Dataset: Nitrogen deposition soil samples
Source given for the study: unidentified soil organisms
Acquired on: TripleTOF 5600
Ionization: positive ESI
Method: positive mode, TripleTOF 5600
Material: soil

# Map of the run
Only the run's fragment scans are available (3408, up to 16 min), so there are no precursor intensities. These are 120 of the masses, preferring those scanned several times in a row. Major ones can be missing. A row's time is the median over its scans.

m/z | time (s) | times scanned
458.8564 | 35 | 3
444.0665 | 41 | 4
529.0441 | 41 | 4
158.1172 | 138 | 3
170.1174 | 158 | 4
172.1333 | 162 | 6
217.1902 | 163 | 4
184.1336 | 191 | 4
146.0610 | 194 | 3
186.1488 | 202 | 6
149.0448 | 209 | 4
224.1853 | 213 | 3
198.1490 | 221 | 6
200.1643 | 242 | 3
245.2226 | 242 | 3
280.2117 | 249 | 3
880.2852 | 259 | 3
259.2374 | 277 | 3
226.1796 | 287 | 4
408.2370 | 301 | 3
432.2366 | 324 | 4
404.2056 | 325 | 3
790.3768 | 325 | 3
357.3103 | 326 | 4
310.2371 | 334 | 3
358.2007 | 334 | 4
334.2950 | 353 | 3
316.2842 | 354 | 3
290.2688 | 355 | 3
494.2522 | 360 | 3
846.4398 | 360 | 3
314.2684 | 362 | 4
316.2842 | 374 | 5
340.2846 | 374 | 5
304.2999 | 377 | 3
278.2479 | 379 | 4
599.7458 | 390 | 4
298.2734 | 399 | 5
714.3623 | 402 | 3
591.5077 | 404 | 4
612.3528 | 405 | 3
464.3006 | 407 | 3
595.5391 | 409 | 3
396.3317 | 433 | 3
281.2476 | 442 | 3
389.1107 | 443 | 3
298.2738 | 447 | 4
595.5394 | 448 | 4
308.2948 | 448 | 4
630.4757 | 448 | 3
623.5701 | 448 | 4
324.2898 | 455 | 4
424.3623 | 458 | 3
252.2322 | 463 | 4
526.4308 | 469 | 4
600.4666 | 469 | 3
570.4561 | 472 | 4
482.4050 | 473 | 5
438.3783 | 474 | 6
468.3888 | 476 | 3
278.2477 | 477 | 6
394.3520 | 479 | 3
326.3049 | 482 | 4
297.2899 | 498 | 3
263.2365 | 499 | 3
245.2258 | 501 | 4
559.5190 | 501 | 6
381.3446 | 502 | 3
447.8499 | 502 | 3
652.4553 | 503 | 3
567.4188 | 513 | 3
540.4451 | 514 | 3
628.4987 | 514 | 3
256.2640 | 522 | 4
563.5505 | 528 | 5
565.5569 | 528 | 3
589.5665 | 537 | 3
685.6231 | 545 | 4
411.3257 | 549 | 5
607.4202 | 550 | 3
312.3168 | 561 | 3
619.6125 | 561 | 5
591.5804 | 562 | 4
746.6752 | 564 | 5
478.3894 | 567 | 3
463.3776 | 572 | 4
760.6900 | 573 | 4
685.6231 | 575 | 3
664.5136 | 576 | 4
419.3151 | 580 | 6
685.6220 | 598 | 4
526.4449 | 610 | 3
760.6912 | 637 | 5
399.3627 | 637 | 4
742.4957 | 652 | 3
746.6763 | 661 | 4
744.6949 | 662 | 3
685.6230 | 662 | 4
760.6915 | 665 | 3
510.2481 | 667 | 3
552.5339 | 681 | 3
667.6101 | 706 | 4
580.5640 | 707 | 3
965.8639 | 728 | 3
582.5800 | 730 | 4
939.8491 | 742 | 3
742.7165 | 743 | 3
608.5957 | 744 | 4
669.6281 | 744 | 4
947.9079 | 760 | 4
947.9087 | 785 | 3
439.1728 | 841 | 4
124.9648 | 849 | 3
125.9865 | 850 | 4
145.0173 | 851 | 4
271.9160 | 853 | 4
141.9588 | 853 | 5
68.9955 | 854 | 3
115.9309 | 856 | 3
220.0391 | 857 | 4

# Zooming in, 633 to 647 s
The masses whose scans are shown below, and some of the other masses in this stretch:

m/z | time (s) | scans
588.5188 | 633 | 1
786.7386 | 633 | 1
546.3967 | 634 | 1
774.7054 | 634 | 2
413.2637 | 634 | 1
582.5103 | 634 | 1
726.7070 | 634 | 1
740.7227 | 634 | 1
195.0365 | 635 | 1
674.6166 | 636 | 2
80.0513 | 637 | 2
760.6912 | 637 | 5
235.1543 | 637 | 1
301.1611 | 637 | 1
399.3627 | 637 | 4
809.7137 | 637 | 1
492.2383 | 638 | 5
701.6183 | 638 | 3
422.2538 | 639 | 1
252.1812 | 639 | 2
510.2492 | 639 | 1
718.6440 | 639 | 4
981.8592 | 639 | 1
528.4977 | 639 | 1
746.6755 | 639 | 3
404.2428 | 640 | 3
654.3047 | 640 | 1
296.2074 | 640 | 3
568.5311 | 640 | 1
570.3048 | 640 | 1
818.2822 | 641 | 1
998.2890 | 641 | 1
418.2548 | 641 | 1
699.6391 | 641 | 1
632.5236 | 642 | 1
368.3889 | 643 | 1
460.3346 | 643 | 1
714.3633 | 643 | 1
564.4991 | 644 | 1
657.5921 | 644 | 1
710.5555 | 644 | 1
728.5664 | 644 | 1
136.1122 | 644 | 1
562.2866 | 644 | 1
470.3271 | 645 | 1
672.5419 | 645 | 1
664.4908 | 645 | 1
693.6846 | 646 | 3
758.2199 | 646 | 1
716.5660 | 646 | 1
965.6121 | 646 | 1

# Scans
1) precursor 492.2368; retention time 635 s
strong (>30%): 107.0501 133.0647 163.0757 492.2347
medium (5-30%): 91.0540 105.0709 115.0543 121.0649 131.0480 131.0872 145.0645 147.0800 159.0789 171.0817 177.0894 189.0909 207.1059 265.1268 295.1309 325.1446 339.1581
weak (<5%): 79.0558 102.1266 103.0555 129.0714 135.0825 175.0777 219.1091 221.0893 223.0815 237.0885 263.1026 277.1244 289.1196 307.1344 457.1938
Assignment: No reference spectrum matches. Formula: undetermined. Low-mass fragments fit 115.0543 C9H7+, 107.0501 C7H7O+, 105.0709 C8H9+, 91.0540 C7H7+.

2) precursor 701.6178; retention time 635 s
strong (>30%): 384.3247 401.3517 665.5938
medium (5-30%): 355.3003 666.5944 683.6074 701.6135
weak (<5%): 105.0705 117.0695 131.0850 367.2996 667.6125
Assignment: Ion formula probably C44H81N2O4+. Confidence 0.83. Likely class: Fatty Acyls.
Peak formulas, by exact mass:
- 355.3003 = C25H39O+
- 384.3247 = C26H42NO+
- 401.3517 = C26H45N2O+
- 683.6074 = C44H79N2O3+ (loss of H2O)
- 701.6135 = C44H81N2O4+ precursor

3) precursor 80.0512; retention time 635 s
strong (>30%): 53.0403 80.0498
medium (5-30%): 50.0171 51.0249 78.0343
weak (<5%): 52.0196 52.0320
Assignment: Composition C5H6N+; not identified further.

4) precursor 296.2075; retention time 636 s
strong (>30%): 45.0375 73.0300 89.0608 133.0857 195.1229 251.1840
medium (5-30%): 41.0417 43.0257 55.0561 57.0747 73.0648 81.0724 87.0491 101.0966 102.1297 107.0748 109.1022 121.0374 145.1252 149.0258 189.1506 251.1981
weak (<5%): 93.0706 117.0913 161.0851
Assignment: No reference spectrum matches. Formula: undetermined. Low-mass fragments fit 101.0966 C6H13O+, 89.0608 C4H9O2+.

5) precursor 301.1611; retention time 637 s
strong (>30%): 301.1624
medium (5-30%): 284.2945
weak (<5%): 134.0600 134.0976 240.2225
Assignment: Ion formula probably C13H26NaO6+. This ion alone may not settle the call.

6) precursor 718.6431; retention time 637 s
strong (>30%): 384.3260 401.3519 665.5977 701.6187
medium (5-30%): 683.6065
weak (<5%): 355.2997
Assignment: Likely formula C44H80N2O4 ([M+NH4]+, ion C44H84N3O4+). Confidence 0.72.
Peak formulas, by exact mass:
- 355.2997 = C25H39O+
- 384.3260 = C26H42NO+
- 401.3519 = C26H45N2O+
- 665.5977 = C44H77N2O2+ (loss of 2 H2O + NH3)
- 683.6065 = C44H79N2O3+ (loss of H2O + NH3)
- 701.6187 = C44H81N2O4+ (loss of NH3)

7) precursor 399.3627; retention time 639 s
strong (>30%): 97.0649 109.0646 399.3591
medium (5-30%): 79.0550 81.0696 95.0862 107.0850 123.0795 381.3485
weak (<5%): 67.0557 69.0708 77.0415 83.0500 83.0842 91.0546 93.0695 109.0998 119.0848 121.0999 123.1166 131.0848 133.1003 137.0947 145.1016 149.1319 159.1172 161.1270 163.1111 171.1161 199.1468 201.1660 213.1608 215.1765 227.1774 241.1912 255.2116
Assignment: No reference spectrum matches. Ranked ion formulas (unconfirmed): C28H47O+ 0.93. If C28H47O+: assigned product ions: 255.2116 C19H27+, 163.1111 C11H15O+, 159.1172 C12H15+, 149.1319 C11H17+, 131.0848 C10H11+, 123.0795 C8H11O+, 109.0646 C7H9O+, 107.0850 C8H11+, 97.0649 C6H9O+, 95.0862 C7H11+, 83.0500 C5H7O+, 81.0696 C6H9+, 79.0550 C6H7+.

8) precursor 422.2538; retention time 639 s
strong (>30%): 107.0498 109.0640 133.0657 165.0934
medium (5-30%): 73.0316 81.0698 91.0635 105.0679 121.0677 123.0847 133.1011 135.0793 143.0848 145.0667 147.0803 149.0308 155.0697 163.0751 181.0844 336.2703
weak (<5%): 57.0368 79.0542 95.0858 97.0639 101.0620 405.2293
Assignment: Ion formula probably C23H36NO6+. Confidence 0.77.
Peak formulas, by exact mass:
- 81.0698 = C6H9+
- 107.0498 = C7H7O+
- 109.0640 = C7H9O+
- 133.0657 = C9H9O+
- 133.1011 = C10H13+
- 143.0848 = C11H11+
- 147.0803 = C10H11O+
- 155.0697 = C8H11O3+
- 163.0751 = C10H11O2+
- 405.2293 = C23H33O6+ (loss of NH3)

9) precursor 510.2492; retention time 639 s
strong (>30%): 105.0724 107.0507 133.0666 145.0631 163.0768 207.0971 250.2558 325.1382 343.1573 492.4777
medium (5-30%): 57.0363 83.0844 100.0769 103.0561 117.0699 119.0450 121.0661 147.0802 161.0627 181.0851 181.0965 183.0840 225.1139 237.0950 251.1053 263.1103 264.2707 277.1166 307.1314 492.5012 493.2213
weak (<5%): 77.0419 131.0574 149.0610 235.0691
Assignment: Ion formula probably C29H36NO7+. This ion alone may not settle the call. Some main peaks are unassigned, so the spectrum may be mixed.

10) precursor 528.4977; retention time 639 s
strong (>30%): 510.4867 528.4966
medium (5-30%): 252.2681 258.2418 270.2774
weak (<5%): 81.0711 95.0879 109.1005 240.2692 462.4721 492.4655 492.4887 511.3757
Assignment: A weak lead: Cer 32:0;O3, C32H65NO4, [M+H]+. Confidence 0.59.
Peak formulas, by exact mass:
- 240.2692 = C16H34N+
- 252.2681 = C17H34N+
- 258.2418 = C15H32NO2+
- 510.4867 = C32H64NO3+ (loss of H2O)
- 528.4966 = C32H66NO4+ precursor

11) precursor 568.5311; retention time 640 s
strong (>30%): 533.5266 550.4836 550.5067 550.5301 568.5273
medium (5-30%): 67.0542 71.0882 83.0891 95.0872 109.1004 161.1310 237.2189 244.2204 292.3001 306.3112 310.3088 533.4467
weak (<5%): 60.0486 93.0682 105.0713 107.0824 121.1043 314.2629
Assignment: Ion formula probably C35H70NO4+. A better scan would help confirm this.

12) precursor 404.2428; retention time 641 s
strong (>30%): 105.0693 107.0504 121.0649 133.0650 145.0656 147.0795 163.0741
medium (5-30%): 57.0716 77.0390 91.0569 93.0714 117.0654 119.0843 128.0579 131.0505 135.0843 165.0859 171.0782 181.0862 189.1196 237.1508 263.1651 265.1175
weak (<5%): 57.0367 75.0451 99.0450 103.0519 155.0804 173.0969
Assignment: Likely formula C23H33NO5 ([M+H]+, ion C23H34NO5+). Confidence 0.88.
Peak formulas, by exact mass:
- 77.0390 = C6H5+
- 105.0693 = C8H9+
- 107.0504 = C7H7O+
- 121.0649 = C8H9O+
- 133.0650 = C9H9O+
- 145.0656 = C10H9O+
- 173.0969 = C12H13O+
- 181.0862 = C10H13O3+
- 237.1508 = C17H19N+•
- 263.1651 = C16H23O3+

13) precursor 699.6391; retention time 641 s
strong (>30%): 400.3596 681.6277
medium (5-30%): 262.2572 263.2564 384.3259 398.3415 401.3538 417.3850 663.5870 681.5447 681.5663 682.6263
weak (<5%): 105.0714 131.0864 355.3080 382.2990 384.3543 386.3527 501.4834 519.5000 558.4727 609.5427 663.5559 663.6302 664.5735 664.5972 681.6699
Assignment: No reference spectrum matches. Ranked ion formulas (unconfirmed): C45H83N2O3+ 0.86. Top candidate: [M+H]+ of C45H82N2O3. If C45H83N2O3+: fragment formulas: 681.6277 C45H81N2O2+, 417.3850 C27H49N2O+, 401.3538 C26H45N2O+, 400.3596 C27H46NO+, 398.3415 C27H44NO+, 384.3259 C26H42NO+. Neutral losses: H2O to 681.6277.

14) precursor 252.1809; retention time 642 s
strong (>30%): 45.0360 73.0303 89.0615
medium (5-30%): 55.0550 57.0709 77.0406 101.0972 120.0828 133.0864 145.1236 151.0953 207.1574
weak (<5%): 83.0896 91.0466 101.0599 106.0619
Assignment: Composition C11H26NO5+; not identified further. This ion alone may not settle the call. Some main peaks are unassigned, so the spectrum may be mixed.

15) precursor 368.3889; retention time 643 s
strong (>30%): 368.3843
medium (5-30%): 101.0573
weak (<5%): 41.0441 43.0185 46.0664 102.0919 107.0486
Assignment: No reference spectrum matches. Formula: undetermined. Low-mass fragments fit 102.0919 C5H12NO+, 43.0185 C2H3O+.

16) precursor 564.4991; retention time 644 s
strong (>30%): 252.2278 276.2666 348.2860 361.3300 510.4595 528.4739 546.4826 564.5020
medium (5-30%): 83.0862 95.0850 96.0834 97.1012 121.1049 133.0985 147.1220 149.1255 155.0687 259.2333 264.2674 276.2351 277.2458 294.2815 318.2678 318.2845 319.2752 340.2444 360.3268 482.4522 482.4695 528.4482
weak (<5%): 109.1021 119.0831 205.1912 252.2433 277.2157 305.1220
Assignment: Ion formula probably C35H66NO4+. A better scan would help confirm this.

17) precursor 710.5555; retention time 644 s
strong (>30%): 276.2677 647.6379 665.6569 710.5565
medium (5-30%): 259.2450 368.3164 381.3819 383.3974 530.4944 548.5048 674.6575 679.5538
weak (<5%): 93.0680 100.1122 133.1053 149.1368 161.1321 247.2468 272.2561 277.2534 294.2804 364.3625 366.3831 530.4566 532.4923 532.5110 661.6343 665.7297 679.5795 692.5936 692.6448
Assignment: Composition C41H76NO8+; not identified further.

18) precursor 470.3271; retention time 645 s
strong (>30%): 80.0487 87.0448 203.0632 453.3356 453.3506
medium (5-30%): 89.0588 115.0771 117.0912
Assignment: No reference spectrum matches. Formula: undetermined. Low-mass fragments fit 89.0588 C4H9O2+, 87.0448 C4H7O2+.

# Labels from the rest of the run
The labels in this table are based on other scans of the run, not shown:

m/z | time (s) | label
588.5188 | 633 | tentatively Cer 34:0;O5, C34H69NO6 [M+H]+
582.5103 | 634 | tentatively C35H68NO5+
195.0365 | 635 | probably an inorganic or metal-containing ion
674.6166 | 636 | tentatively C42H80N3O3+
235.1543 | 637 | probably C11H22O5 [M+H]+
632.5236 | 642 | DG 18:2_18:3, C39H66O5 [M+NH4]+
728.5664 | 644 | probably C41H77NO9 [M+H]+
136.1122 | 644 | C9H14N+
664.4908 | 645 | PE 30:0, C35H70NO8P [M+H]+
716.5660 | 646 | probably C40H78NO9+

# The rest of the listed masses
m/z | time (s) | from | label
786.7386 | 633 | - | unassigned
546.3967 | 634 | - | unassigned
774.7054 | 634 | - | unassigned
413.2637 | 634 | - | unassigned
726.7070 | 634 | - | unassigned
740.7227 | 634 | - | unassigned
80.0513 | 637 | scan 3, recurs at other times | probably C5H6N+ (perhaps background, or a peak's tail)
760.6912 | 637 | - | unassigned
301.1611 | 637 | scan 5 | tentatively C13H26NaO6+
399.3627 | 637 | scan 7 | unassigned
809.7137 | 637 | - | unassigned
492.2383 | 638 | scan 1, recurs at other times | unassigned (perhaps background, or a peak's tail)
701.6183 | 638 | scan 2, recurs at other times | tentatively C44H81N2O4+ (perhaps background, or a peak's tail)
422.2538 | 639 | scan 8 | tentatively C23H36NO6+
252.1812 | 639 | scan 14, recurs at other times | probably C11H26NO5+ (the spectrum may be mixed) (perhaps background, or a peak's tail)
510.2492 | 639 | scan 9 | tentatively C29H36NO7+ (the spectrum may be mixed)
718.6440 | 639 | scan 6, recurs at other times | probably C44H80N2O4 [M+NH4]+ (perhaps background, or a peak's tail)
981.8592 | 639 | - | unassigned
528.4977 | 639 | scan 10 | tentatively Cer 32:0;O3, C32H65NO4 [M+H]+
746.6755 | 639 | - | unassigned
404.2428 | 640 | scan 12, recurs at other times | probably C23H33NO5 [M+H]+ (perhaps background, or a peak's tail)
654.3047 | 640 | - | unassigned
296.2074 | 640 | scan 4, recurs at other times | unassigned (perhaps background, or a peak's tail)
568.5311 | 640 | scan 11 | tentatively C35H70NO4+
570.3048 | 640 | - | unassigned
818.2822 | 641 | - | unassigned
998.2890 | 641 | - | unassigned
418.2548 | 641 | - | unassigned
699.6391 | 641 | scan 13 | unassigned
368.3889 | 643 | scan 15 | unassigned
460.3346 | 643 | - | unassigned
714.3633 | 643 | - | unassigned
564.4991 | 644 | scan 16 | tentatively C35H66NO4+
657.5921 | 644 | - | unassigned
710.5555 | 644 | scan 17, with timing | probably [M+H-H2O]+ of the molecule that gives 728.5664 (C41H77NO9)
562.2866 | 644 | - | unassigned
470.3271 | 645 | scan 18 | unassigned
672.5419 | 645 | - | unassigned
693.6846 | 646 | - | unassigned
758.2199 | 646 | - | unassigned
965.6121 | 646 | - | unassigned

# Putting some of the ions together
- At 644 s, 2 masses probably come from one molecule, C41H77NO9: 728.5664 [M+H]+ and 710.5555 [M+H-H2O]+.